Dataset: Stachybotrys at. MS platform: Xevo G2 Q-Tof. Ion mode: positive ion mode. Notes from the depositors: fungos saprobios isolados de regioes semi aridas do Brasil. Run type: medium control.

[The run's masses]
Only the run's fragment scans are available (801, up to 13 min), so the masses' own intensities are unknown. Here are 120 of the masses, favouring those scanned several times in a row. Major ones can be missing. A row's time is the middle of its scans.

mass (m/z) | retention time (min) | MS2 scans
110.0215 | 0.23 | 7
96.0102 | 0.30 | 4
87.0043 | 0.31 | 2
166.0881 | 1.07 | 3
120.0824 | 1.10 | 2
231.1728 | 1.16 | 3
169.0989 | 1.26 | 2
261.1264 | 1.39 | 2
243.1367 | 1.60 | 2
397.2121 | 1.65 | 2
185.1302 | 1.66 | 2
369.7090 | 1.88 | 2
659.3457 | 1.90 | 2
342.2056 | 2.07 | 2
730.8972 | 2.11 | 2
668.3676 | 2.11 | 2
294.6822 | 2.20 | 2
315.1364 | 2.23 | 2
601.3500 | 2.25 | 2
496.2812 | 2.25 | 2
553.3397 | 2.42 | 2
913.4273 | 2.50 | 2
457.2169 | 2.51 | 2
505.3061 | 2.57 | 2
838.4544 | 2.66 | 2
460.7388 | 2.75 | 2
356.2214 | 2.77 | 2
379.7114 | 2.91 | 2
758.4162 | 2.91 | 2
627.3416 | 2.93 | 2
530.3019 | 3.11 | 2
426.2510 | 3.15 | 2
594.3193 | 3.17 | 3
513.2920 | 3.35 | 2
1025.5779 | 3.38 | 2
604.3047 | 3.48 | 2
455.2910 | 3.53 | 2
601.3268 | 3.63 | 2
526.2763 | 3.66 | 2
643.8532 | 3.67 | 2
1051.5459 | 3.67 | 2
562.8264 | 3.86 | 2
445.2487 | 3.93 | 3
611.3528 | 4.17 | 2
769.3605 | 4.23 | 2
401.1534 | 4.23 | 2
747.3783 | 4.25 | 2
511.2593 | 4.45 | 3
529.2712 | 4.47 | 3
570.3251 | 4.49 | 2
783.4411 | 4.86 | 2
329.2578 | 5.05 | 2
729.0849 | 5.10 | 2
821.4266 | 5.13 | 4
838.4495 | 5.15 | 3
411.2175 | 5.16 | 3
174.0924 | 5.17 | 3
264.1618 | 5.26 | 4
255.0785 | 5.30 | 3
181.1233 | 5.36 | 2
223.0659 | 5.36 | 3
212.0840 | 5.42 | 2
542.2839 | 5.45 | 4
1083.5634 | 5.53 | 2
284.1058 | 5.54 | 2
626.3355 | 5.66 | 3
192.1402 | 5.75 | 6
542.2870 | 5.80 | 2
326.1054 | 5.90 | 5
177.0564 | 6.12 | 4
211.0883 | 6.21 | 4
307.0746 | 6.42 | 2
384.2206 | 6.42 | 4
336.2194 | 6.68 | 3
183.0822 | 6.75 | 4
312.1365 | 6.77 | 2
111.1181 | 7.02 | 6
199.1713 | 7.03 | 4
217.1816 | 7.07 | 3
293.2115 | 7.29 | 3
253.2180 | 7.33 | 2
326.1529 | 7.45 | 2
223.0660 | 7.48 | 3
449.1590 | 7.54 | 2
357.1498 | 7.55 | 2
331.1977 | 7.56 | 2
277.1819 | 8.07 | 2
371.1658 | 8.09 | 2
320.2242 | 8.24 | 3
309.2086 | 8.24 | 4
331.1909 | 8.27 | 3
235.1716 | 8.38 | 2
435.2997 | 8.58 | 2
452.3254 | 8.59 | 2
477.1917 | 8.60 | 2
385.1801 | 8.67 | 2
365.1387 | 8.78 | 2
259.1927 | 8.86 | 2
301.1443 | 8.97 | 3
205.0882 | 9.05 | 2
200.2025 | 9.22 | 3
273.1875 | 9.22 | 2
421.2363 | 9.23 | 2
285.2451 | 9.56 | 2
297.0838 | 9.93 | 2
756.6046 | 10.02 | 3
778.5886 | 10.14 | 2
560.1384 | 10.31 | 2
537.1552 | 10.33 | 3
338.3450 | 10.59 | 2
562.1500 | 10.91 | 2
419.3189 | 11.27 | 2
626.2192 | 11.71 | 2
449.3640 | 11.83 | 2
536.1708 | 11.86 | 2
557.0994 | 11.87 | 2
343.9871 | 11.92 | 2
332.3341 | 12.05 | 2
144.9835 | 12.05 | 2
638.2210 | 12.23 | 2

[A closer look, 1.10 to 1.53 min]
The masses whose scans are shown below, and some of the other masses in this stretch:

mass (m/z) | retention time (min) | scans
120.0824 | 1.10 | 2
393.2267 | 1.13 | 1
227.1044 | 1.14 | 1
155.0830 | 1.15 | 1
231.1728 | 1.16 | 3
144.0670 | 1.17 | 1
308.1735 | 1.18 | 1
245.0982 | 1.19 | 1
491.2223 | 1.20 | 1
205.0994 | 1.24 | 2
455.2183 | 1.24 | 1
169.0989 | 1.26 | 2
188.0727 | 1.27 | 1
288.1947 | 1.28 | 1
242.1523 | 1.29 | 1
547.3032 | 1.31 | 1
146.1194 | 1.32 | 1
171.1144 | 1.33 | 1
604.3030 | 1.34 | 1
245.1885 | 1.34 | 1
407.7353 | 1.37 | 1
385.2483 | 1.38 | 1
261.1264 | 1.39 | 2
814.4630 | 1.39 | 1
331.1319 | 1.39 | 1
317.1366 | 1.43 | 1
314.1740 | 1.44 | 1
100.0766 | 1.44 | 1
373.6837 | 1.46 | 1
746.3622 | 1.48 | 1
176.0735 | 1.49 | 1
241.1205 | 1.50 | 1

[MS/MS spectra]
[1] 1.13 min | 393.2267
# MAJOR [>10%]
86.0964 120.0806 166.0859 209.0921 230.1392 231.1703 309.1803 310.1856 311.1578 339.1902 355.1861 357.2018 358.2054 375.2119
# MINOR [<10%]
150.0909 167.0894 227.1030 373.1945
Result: Formula candidates: C17H33N2O8+, score 0.23. Neutral losses: H2O to 375.2119, 2 H2O to 357.2018, 3 H2O to 339.1902, C6H10O5 to 231.1703. By mass alone: 120.0806 C8H10N+, 86.0964 C5H12N+. Commonly read as 120.0806 (phenylalanine immonium), 86.0964 (leucine or isoleucine immonium), though other structures fit.

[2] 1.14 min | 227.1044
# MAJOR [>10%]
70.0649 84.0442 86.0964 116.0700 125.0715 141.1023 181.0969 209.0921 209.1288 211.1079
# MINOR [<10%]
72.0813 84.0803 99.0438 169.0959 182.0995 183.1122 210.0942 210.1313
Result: C10H14N2O4, [M+H]+: PyroGlu-Pro or an isomer (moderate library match). C1(C(=O)N2CCCC2C(=O)O)CCC(=O)N1. (Organic acids and derivatives > Carboxylic acids and derivatives).
Peaks:
- 70.0649: C4H8N+
- 72.0813: C4H10N+
- 84.0442: C4H6NO+
- 84.0803: C5H10N+
- 86.0964: C5H12N+
- 116.0700: C5H10NO2+
- 125.0715: C6H9N2O+
- 141.1023: C7H13N2O+ (C3H2O3 lost)
- 181.0969: C9H13N2O2+ (CH2O2 lost)
- 209.0921: C10H13N2O3+ (H2O lost)

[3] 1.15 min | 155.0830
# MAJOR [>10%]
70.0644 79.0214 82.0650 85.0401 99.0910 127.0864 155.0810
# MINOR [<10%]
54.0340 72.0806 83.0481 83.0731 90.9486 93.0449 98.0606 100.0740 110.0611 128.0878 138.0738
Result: [M+H]+ of C7H10N2O2; probably Cyclo-prolylglycine, O=C1NCC(=O)N2CCCC12 or a near isomer. Likely class: Carboxylic acids and derivatives.
Peaks:
- 54.0340: C3H4N+
- 70.0644: C4H8N+ (C3H3NO2 lost)
- 72.0806: C4H10N+ (C3HNO2 lost)
- 82.0650: C5H8N+ (C2H3NO2 lost)
- 83.0481: C5H7O+ (C2H4N2O lost)
- 85.0401: C3H5N2O+ (C4H6O lost)
- 93.0449: C5H5N2+ (C2H6O2 lost)
- 98.0606: C5H8NO+ (C2H3NO lost)
- 99.0910: C5H11N2+ (C2O2 lost)
- 110.0611: C6H8NO+ (CH3NO lost)
- 127.0864: C6H11N2O+ (CO lost)
- 155.0810: precursor

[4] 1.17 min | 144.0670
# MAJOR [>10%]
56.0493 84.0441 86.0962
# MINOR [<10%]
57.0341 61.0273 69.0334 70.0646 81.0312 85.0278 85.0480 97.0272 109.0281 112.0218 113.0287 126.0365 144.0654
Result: The ion is C6H10NO3+. Possibly formed in the source.
Peaks:
- 56.0493: C3H6N+ (C3H4O3 lost)
- 84.0441: C4H6NO+ (C2H4O2 lost)
- 85.0278: C4H5O2+ (C2H5NO lost)
- 144.0654: precursor

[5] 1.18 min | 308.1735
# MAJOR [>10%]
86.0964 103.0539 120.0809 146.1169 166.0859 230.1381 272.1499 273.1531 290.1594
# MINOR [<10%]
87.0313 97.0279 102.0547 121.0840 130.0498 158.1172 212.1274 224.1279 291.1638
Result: Ion C13H26NO7+, likely [M+H]+ of C13H25NO7; structure open. Likely class: Carboxylic acids and derivatives.
Peaks:
- 86.0964: C5H12N+
- 97.0279: C5H5O2+
- 102.0547: C4H8NO2+
- 103.0539: C8H7+
- 120.0809: C8H10N+
- 130.0498: C5H8NO3+
- 146.1169: C7H16NO2+
- 158.1172: C8H16NO2+
- 166.0859: C9H12NO2+
- 212.1274: C11H18NO3+
- 224.1279: C12H18NO3+
- 230.1381: C11H20NO4+ (C2H6O3 lost)
- 272.1499: C13H22NO5+ (2 H2O lost)
- 290.1594: C13H24NO6+ (H2O lost)

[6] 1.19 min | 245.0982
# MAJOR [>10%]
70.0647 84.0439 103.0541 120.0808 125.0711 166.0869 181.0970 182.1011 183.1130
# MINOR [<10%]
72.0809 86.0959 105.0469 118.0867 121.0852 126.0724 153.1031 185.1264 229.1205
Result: Tentatively Cyclo(L-Pro-OMet), C[S+]([O-])CCC1NC(=O)C2CCCN2C1=O or a related isomer (C10H16N2O3S, [M+H]+). Likely class: Carboxylic acids and derivatives.
Peaks:
- 70.0647: C4H8N+
- 72.0809: C4H10N+
- 84.0439: C4H6NO+
- 86.0959: C5H12N+
- 103.0541: C8H7+
- 118.0867: C5H12NO2+
- 120.0808: C8H10N+
- 125.0711: C6H9N2O+
- 166.0869: C9H12NO2+ (CH5NOS lost)
- 181.0970: C9H13N2O2+ (CH4OS lost)
- 183.1130: C9H15N2O2+ (CH2OS lost)

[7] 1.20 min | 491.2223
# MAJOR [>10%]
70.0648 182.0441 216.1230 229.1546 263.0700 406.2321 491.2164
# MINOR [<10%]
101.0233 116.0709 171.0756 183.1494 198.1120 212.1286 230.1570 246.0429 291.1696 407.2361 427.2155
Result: Ion C20H35N4O8S+, likely [M+H]+ of C20H34N4O8S; structure open. Likely class: Polypeptides.
Peaks:
- 70.0648: C4H8N+
- 101.0233: C4H5O3+
- 171.0756: C7H11N2O3+
- 182.0441: C8H8NO4+
- 198.1120: C10H16NO3+
- 212.1286: C11H18NO3+
- 216.1230: C10H18NO4+
- 229.1546: C11H21N2O3+
- 246.0429: C9H12NO5S+
- 291.1696: C16H23N2O3+
- 427.2155: C19H31N4O7+ (CH4OS lost)
- 491.2164: precursor

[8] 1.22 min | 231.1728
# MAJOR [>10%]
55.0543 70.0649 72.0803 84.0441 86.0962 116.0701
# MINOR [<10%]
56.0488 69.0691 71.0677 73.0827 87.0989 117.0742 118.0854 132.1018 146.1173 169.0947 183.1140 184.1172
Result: Ion C11H23N2O3+, likely [M+H]+ of C11H22N2O3; structure open. Likely class: Carboxylic acids and derivatives.
Peaks:
- 55.0543: C4H7+
- 56.0488: C3H6N+
- 69.0691: C5H9+
- 70.0649: C4H8N+
- 72.0803: C4H10N+
- 84.0441: C4H6NO+
- 86.0962: C5H12N+
- 116.0701: C5H10NO2+
- 118.0854: C5H12NO2+
- 132.1018: C6H14NO2+ (C5H9NO lost)
- 146.1173: C7H16NO2+ (C4H7NO lost)

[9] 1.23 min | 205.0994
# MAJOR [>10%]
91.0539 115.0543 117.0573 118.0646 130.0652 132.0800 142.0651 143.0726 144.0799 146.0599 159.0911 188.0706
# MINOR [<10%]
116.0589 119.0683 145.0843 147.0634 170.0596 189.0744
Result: [M+H]+ of C11H12N2O2, probably Tryptophan, NC(Cc1c[nH]c2ccccc12)C(=O)O. Likely class: Indoles and derivatives.
Peaks:
- 91.0539: C7H7+
- 115.0543: C9H7+ (C2H6N2O2 lost)
- 117.0573: C8H7N+•
- 118.0646: C8H8N+ (*c1c[nH]c2ccccc12)
- 130.0652: C9H8N+ indolylmethyl (quinolinium)
- 132.0800: C9H10N+ (*Cc1c[nH]c2ccccc12)
- 142.0651: C10H8N+ (CH5NO2 lost)
- 143.0726: C10H9N+•
- 144.0799: C10H10N+ (CH3NO2 lost)
- 146.0599: C9H8NO+ (C2H5NO lost)
- 159.0911: C10H11N2+ tryptophan immonium
- 170.0596: C11H8NO+ (H2O + NH3 lost)
- 188.0706: C11H10NO2+ (NH3 lost)
Ranked candidates for C11H12N2O2 [M+H]+:
- 0.83 Tryptophan, NC(Cc1c[nH]c2ccccc12)C(=O)O
- 0.17 something else

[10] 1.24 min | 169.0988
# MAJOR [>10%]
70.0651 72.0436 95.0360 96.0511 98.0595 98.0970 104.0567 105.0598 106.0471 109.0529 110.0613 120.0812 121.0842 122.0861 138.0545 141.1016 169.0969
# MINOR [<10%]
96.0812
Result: Tentatively Cyclo(-Ala-Pro), CC1N=C(O)C2CCCN2C1=O (C8H12N2O2, [M+H]+).
Peaks:
- 70.0651: C4H8N+ (C4H5NO2 lost)
- 72.0436: C3H6NO+ (C5H7NO lost)
- 95.0360: C5H5NO+•
- 96.0812: C6H10N+ (C2H3NO2 lost)
- 98.0595: C5H8NO+ (C3H5NO lost)
- 98.0970: C6H12N+ (C2HNO2 lost)
- 109.0529: C6H7NO+•
- 138.0545: C7H8NO2+ (CH5N lost)
- 141.1016: C7H13N2O+ (CO lost)
- 169.0969: precursor
Ranked candidates for C8H12N2O2 [M+H]+:
- 0.65 Cyclo(-Ala-Pro), CC1N=C(O)C2CCCN2C1=O
- 0.05 3-methyl-6-propan-2-ylidenepiperazine-2,5-dione, CC(C)=C1NC(=O)C(C)NC1=O
- 0.04 CN1CC(=O)N2CCCC2C1=O
- 0.26 something else

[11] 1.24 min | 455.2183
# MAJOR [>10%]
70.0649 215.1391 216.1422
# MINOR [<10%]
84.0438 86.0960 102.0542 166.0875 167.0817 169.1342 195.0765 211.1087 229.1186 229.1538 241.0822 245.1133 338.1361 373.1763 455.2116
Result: Ion C20H31N4O8+, likely [M+H]+ of C20H30N4O8; structure open.
Peaks:
- 70.0649: C4H8N+
- 84.0438: C4H6NO+
- 215.1391: C10H19N2O3+
- 245.1133: C10H17N2O5+
- 455.2116: precursor
Ranked candidates for C20H30N4O8 [M+H]+:
- 0.20 CC(C)C(NC(=O)C1CCCN1C(=O)C(CCC(=O)O)NC(=O)C1CCC(=O)N1)C(=O)O (in silico)
- 0.80 something else

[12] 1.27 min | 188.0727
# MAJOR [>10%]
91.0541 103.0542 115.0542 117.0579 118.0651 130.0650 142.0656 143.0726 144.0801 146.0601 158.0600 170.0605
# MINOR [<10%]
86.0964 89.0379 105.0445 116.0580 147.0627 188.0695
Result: Comes out with scan 9, and together they fit one molecule, C11H12N2O2, as [M+H]+ there and [M+H-NH3]+ here. So this ion is probably C11H10NO2+.
Peaks:
- 89.0379: C7H5+ (C4H5NO2 lost)
- 91.0541: C7H7+ (C4H3NO2 lost)
- 103.0542: C8H7+ (C3H3NO2 lost)
- 115.0542: C9H7+ (C2H3NO2 lost)
- 117.0579: C8H7N+•
- 118.0651: C8H8N+ (C3H2O2 lost)
- 130.0650: C9H8N+ (C2H2O2 lost)
- 142.0656: C10H8N+ (CH2O2 lost)
- 143.0726: C10H9N+•
- 144.0801: C10H10N+ (CO2 lost)
- 146.0601: C9H8NO+ (C2H2O lost)
- 158.0600: C10H8NO+ (CH2O lost)
- 170.0605: C11H8NO+ (H2O lost)
- 188.0695: precursor

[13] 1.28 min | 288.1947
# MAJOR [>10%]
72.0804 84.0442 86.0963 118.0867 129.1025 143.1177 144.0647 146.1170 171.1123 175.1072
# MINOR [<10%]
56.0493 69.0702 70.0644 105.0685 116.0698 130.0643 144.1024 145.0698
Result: Tentatively Ile-Gly-Val, CCC(C)C(N)C(=O)NCC(=O)NC(C(=O)O)C(C)C or a related isomer (C13H25N3O4, [M+H]+). Likely class: Polypeptides.
Peaks:
- 56.0493: C3H6N+
- 69.0702: C5H9+
- 70.0644: C4H8N+
- 72.0804: C4H10N+
- 84.0442: C4H6NO+
- 86.0963: C5H12N+
- 118.0867: C5H12NO2+
- 129.1025: C6H13N2O+
- 130.0643: C9H8N+
- 143.1177: C7H15N2O+
- 144.0647: C6H10NO3+
- 144.1024: C7H14NO2+
- 146.1170: C7H16NO2+
- 171.1123: C8H15N2O2+
- 175.1072: C7H15N2O3+

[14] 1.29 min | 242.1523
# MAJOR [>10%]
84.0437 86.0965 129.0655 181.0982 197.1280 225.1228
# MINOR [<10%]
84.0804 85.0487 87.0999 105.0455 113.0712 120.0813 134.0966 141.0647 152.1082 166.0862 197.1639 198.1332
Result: Ion C11H20N3O3+, likely [M+H]+ of C11H19N3O3; structure open. Likely class: Carboxylic acids and derivatives.
Peaks:
- 84.0437: C4H6NO+
- 84.0804: C5H10N+
- 86.0965: C5H12N+
- 105.0455: C6H5N2+
- 113.0712: C5H9N2O+
- 120.0813: C8H10N+
- 129.0655: C5H9N2O2+
- 134.0966: C9H12N+
- 141.0647: C6H9N2O2+
- 166.0862: C9H12NO2+ (C2H8N2O lost)
- 181.0982: C9H13N2O2+ (C2H7NO lost)
- 197.1280: C10H17N2O2+ (CH3NO lost)
- 225.1228: C11H17N2O3+ (NH3 lost)
Ranked candidates for C11H19N3O3 [M+H]+:
- 0.50 CC(C)CC1NC(=O)C(CCC(N)=O)NC1=O
- 0.14 CC(C)CC(NC(=O)C1CCC(=O)N1)C(N)=O
- 0.36 something else

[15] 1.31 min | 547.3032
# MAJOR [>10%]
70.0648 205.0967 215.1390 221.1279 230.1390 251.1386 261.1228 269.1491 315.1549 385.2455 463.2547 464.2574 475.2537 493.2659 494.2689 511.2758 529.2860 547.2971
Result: Ion C24H43N4O10+, likely [M+H]+ of C24H42N4O10; structure open.
Peaks:
- 70.0648: C4H8N+
- 205.0967: C11H13N2O2+
- 215.1390: C10H19N2O3+
- 221.1279: C12H17N2O2+
- 230.1390: C11H20NO4+
- 251.1386: C13H19N2O3+
- 261.1228: C14H17N2O3+
- 269.1491: C13H21N2O4+
- 315.1549: C14H23N2O6+
- 385.2455: C18H33N4O5+
- 493.2659: C24H37N4O7+ (3 H2O lost)
- 511.2758: C24H39N4O8+ (2 H2O lost)
- 529.2860: C24H41N4O9+ (H2O lost)
- 547.2971: precursor

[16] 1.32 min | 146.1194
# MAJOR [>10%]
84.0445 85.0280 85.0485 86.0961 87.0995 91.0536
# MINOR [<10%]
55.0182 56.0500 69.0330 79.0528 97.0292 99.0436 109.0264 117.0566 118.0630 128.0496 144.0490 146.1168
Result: The ion is C7H16NO2+. Likely class: Carboxylic acids and derivatives.
Peaks:
- 55.0182: C3H3O+
- 56.0500: C3H6N+ (C4H10O2 lost)
- 69.0330: C4H5O+
- 84.0445: C4H6NO+
- 86.0961: C5H12N+ (C2H4O2 lost)
- 146.1168: precursor

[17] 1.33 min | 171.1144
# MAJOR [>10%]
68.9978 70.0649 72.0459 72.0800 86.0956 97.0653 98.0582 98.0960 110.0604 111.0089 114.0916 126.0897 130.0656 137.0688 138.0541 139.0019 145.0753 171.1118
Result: Ion C8H15N2O2+, likely [M+H]+ of C8H14N2O2; structure open.
Peaks:
- 68.9978: C3HO2+
- 70.0649: C4H8N+
- 72.0800: C4H10N+ (C4H5NO2 lost)
- 86.0956: C5H12N+ (C3H3NO2 lost)
- 97.0653: C6H9O+ (C2H6N2O lost)
- 98.0960: C6H12N+ (C2H3NO2 lost)
- 110.0604: C6H8NO+ (C2H7NO lost)
- 114.0916: C6H12NO+ (C2H3NO lost)
- 171.1118: precursor
Ranked candidates for C8H14N2O2 [M+H]+:
- 0.15 2-methyl-5-propan-2-yl-2,5-dihydropyrazine-3,6-diol, CC1N=C(O)C(C(C)C)N=C1O
- 0.04 Levetiracetam, CCC(C(N)=O)N1CCCC1=O
- 0.81 something else

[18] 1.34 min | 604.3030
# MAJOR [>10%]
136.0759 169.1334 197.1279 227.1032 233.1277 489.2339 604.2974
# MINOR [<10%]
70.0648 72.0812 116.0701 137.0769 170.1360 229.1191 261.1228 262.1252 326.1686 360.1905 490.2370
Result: [M+H]+ of C29H41N5O9; probably beta-casochemotide-1, CC(C)C(NC(=O)C1CCCN1C(=O)C(N)Cc1ccc(O)cc1)C(=O)NC(CCC(=O)O)C(=O)N1CCCC1C(=O)O or a near isomer. Likely class: Polypeptides.
Peaks:
- 70.0648: C4H8N+
- 72.0812: C4H10N+
- 116.0701: C5H10NO2+
- 136.0759: C8H10NO+
- 169.1334: C9H17N2O+
- 197.1279: C10H17N2O2+
- 227.1032: C10H15N2O4+
- 229.1191: C10H17N2O4+
- 233.1277: C13H17N2O2+
- 261.1228: C14H17N2O3+
- 360.1905: C19H26N3O4+
- 489.2339: C24H33N4O7+

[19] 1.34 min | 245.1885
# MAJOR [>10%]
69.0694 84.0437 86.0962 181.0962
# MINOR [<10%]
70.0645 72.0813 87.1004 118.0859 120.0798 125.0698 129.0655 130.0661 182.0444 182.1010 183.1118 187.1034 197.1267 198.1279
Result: Ion C12H25N2O3+, likely [M+H]+ of C12H24N2O3; structure open. Likely class: Carboxylic acids and derivatives.
Peaks:
- 69.0694: C5H9+
- 70.0645: C4H8N+
- 72.0813: C4H10N+
- 84.0437: C4H6NO+
- 86.0962: C5H12N+
- 118.0859: C5H12NO2+
- 120.0798: C8H10N+
- 125.0698: C6H9N2O+
- 183.1118: C9H15N2O2+

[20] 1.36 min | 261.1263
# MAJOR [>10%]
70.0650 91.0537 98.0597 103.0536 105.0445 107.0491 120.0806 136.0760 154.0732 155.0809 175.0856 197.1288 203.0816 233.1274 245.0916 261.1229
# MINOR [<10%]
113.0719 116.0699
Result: [M+H]+ of C14H16N2O3; probably cyclo(tyrosyl-prolyl), O=C1NC(Cc2ccc(O)cc2)C(=O)N2CCCC12 or a near isomer. Likely class: Carboxylic acids and derivatives.
Peaks:
- 70.0650: C4H8N+
- 91.0537: C7H7+
- 98.0597: C5H8NO+
- 103.0536: C8H7+
- 105.0445: C6H5N2+
- 107.0491: C7H7O+
- 113.0719: C5H9N2O+
- 116.0699: C5H10NO2+
- 120.0806: C8H10N+
- 136.0760: C8H10NO+
- 154.0732: C7H10N2O2+•
- 155.0809: C7H11N2O2+
- 175.0856: C10H11N2O+ (C4H6O2 lost)
- 203.0816: C11H11N2O2+ (C3H6O lost)
- 233.1274: C13H17N2O2+ (CO lost)
- 245.0916: C13H13N2O3+ (CH4 lost)
- 261.1229: precursor

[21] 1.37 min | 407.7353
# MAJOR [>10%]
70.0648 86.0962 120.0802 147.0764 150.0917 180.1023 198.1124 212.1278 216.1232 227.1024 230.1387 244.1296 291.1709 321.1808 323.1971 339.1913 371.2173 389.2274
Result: By mass alone: 150.0917 C9H12NO+, 120.0802 C8H10N+, 86.0962 C5H12N+, 70.0648 C4H8N+. Commonly read as 120.0802 (phenylalanine immonium), 86.0962 (leucine or isoleucine immonium), 70.0648 (proline immonium), though other structures fit.

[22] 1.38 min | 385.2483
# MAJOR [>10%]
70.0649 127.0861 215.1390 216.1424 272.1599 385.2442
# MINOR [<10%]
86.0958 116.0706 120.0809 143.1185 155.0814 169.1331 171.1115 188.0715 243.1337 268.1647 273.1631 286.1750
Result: Ion C18H33N4O5+, likely [M+H]+ of C18H32N4O5; structure open. Likely class: Polypeptides.
Peaks:
- 70.0649: C4H8N+
- 86.0958: C5H12N+
- 127.0861: C6H11N2O+
- 155.0814: C7H11N2O2+
- 169.1331: C9H17N2O+
- 188.0715: C11H10NO2+
- 215.1390: C10H19N2O3+
- 272.1599: C12H22N3O4+
- 286.1750: C13H24N3O4+ (C5H9NO lost)
- 385.2442: precursor
Ranked candidates for C18H32N4O5 [M+H]+:
- 0.11 CC(C)CC(N)C(=O)NCC(=O)N1CCCC1C(=O)NC(C(=O)O)C(C)C (in silico)
- 0.09 CCC(C)C(N)C(=O)NCC(=O)N1CCCC1C(=O)NC(C(=O)O)C(C)C (in silico)
- 0.80 something else

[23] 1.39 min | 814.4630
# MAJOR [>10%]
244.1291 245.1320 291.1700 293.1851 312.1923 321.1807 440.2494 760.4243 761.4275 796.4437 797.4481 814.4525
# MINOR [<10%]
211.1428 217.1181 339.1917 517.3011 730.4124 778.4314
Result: Neutral losses: H2O to 796.4437, 3 H2O to 760.4243.

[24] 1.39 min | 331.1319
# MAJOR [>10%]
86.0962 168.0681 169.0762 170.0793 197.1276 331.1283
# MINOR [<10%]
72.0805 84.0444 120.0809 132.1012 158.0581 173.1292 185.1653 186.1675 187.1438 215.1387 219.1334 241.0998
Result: Neutral losses: C6H10O5 to 169.0762. By mass alone: 120.0809 C8H10N+, 86.0962 C5H12N+, 84.0444 C4H6NO+, 72.0805 C4H10N+. Commonly read as 86.0962 (leucine or isoleucine immonium), though other structures fit.

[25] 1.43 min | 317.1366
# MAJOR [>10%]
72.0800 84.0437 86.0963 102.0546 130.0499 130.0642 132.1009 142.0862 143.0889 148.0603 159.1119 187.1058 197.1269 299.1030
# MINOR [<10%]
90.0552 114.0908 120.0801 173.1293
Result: Ion C13H21N2O7+, likely [M+H]+ of C13H20N2O7; structure open. Likely class: Carboxylic acids and derivatives.
Peaks:
- 72.0800: C4H10N+
- 84.0437: C4H6NO+
- 86.0963: C5H12N+
- 90.0552: C3H8NO2+
- 102.0546: C4H8NO2+
- 114.0908: C6H12NO+
- 120.0801: C8H10N+
- 130.0499: C5H8NO3+
- 130.0642: C9H8N+
- 132.1009: C6H14NO2+
- 142.0862: C7H12NO2+
- 148.0603: C5H10NO4+
- 159.1119: C7H15N2O2+
- 173.1293: C8H17N2O2+
- 197.1269: C10H17N2O2+

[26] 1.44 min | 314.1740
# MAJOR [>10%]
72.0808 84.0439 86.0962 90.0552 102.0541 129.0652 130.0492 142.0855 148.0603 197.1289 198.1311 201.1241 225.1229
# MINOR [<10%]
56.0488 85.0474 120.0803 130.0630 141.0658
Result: Ion C14H24N3O5+, likely [M+H]+ of C14H23N3O5; structure open.
Peaks:
- 56.0488: C3H6N+
- 72.0808: C4H10N+
- 84.0439: C4H6NO+
- 86.0962: C5H12N+
- 90.0552: C3H8NO2+
- 102.0541: C4H8NO2+
- 120.0803: C8H10N+
- 129.0652: C5H9N2O2+
- 130.0492: C5H8NO3+
- 141.0658: C6H9N2O2+
- 142.0855: C7H12NO2+
- 148.0603: C5H10NO4+
- 197.1289: C10H17N2O2+
- 201.1241: C9H17N2O3+
- 225.1229: C11H17N2O3+ (C3H7NO2 lost)
Ranked candidates:
- 0.13 CCC(C)C(NC(=O)C1CCC(=O)N1)C(=O)NC(C)C(=O)O as [M+H]+ (in silico)
- 0.04 Glu-Ala-Ile, CCC(C)C(NC(=O)C(C)NC(=O)C(N)CCC(=O)O)C(=O)O as [M+H-H2O]+
- 0.04 Glu-Ile-Ala, CCC(C)C(NC(=O)C(N)CCC(=O)O)C(=O)NC(C)C(=O)O as [M+H-H2O]+
- 0.79 something else

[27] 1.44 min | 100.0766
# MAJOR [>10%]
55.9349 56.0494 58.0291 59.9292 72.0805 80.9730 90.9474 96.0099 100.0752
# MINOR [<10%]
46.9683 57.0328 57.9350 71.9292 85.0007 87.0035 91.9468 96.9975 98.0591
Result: Ion C5H10NO+, likely [M+H]+ of C5H9NO; structure open.

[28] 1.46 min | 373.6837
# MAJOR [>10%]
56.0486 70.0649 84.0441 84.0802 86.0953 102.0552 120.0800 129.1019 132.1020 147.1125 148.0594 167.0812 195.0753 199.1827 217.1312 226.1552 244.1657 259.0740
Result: By mass alone: 147.1125 C6H15N2O2+, 120.0800 C8H10N+, 102.0552 C4H8NO2+, 86.0953 C5H12N+, 84.0802 C5H10N+, 84.0441 C4H6NO+, 70.0649 C4H8N+, 56.0486 C3H6N+. Commonly read as 120.0800 (phenylalanine immonium), 86.0953 (leucine or isoleucine immonium), 84.0802 (lysine or pipecolate immonium), though other structures fit.

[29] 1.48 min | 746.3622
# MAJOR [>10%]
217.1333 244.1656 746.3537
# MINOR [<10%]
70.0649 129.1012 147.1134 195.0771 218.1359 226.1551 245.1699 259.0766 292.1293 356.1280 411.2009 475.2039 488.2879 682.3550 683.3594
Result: Ion C35H52N7O9S+, likely [M+H]+ of C35H51N7O9S; structure open. Likely class: Polypeptides.
Peaks:
- 70.0649: C4H8N+
- 129.1012: C6H13N2O+
- 147.1134: C6H15N2O2+
- 195.0771: C9H11N2O3+
- 217.1333: C13H17N2O+
- 226.1551: C11H20N3O2+
- 244.1656: C11H22N3O3+
- 746.3537: precursor
Ranked candidates for C35H51N7O9S [M+H]+:
- 0.20 CS(=O)CCC(NC(=O)C1CCC(=O)N1)C(=O)N1CCCC1C(=O)NC(Cc1ccccc1)C(=O)N1CCCC1C(=O)NC(CCCCN)C(=O)O (in silico)
- 0.80 something else

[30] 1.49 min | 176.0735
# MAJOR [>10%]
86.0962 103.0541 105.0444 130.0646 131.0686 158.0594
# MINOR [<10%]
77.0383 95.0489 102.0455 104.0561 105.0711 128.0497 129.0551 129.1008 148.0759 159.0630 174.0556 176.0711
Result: Ion C10H10NO2+, likely [M+H]+ of C10H9NO2; structure open.
Peaks:
- 77.0383: C6H5+ (C4H5NO2 lost)
- 103.0541: C8H7+ (C2H3NO2 lost)
- 130.0646: C9H8N+ (CH2O2 lost)
- 158.0594: C10H8NO+ (H2O lost)
- 176.0711: precursor

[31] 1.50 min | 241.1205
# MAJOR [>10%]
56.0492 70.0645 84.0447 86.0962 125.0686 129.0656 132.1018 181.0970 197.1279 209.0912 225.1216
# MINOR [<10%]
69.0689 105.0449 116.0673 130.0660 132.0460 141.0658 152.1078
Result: Ion formula probably C11H17N2O4+.
Peaks:
- 56.0492: C3H6N+
- 69.0689: C5H9+
- 70.0645: C4H8N+
- 84.0447: C4H6NO+
- 86.0962: C5H12N+
- 105.0449: C6H5N2+
- 129.0656: C5H9N2O2+
- 132.1018: C6H14NO2+
- 141.0658: C6H9N2O2+
- 152.1078: C9H14NO+ (C2H3NO3 lost)
- 181.0970: C9H13N2O2+ (C2H4O2 lost)
- 197.1279: C10H17N2O2+ (CO2 lost)
- 209.0912: C10H13N2O3+ (CH4O lost)

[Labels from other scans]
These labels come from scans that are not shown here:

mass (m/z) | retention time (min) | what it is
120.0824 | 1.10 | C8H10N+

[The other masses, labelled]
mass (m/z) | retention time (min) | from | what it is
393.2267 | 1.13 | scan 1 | unassigned
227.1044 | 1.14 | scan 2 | tentatively PyroGlu-Pro or an isomer, C10H14N2O4 [M+H]+
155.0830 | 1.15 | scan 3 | likely Cyclo-prolylglycine or an isomer, C7H10N2O2 [M+H]+
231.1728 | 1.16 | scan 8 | probably C11H22N2O3 [M+H]+
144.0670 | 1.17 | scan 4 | C6H10NO3+
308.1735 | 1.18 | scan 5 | probably C13H25NO7 [M+H]+
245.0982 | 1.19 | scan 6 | tentatively Cyclo(L-Pro-OMet) or an isomer, C10H16N2O3S [M+H]+
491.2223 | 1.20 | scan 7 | probably C20H34N4O8S [M+H]+
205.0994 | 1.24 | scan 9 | likely Tryptophan, C11H12N2O2 [M+H]+
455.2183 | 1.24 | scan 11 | probably C20H30N4O8 [M+H]+
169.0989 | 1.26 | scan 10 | tentatively Cyclo(-Ala-Pro), C8H12N2O2 [M+H]+
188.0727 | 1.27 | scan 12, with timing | probably [M+H-NH3]+ of the molecule that gives 205.0994 (likely Tryptophan)
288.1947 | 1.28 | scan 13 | tentatively Ile-Gly-Val or an isomer, C13H25N3O4 [M+H]+
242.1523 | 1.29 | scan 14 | probably C11H19N3O3 [M+H]+
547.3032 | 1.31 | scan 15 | probably C24H42N4O10 [M+H]+
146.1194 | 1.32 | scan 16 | C7H16NO2+
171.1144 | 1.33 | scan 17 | probably C8H14N2O2 [M+H]+
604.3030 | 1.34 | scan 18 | likely beta-casochemotide-1 or an isomer, C29H41N5O9 [M+H]+
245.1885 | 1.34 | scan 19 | probably C12H24N2O3 [M+H]+
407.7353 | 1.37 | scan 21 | unassigned
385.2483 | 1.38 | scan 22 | probably C18H32N4O5 [M+H]+
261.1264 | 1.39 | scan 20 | likely cyclo(tyrosyl-prolyl) or an isomer, C14H16N2O3 [M+H]+
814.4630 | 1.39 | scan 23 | unassigned
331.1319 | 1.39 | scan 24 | unassigned
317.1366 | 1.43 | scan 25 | probably C13H20N2O7 [M+H]+
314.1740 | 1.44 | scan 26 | probably C14H23N3O5 [M+H]+
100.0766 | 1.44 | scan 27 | probably C5H9NO [M+H]+
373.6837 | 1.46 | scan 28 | unassigned
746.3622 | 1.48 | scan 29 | probably C35H51N7O9S [M+H]+
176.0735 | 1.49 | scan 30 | probably C10H9NO2 [M+H]+
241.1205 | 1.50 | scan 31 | tentatively C11H17N2O4+

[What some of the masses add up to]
- At 1.24 min, 2 masses probably come from one molecule, likely Tryptophan (C11H12N2O2): 205.0994 [M+H]+ and 188.0727 [M+H-NH3]+.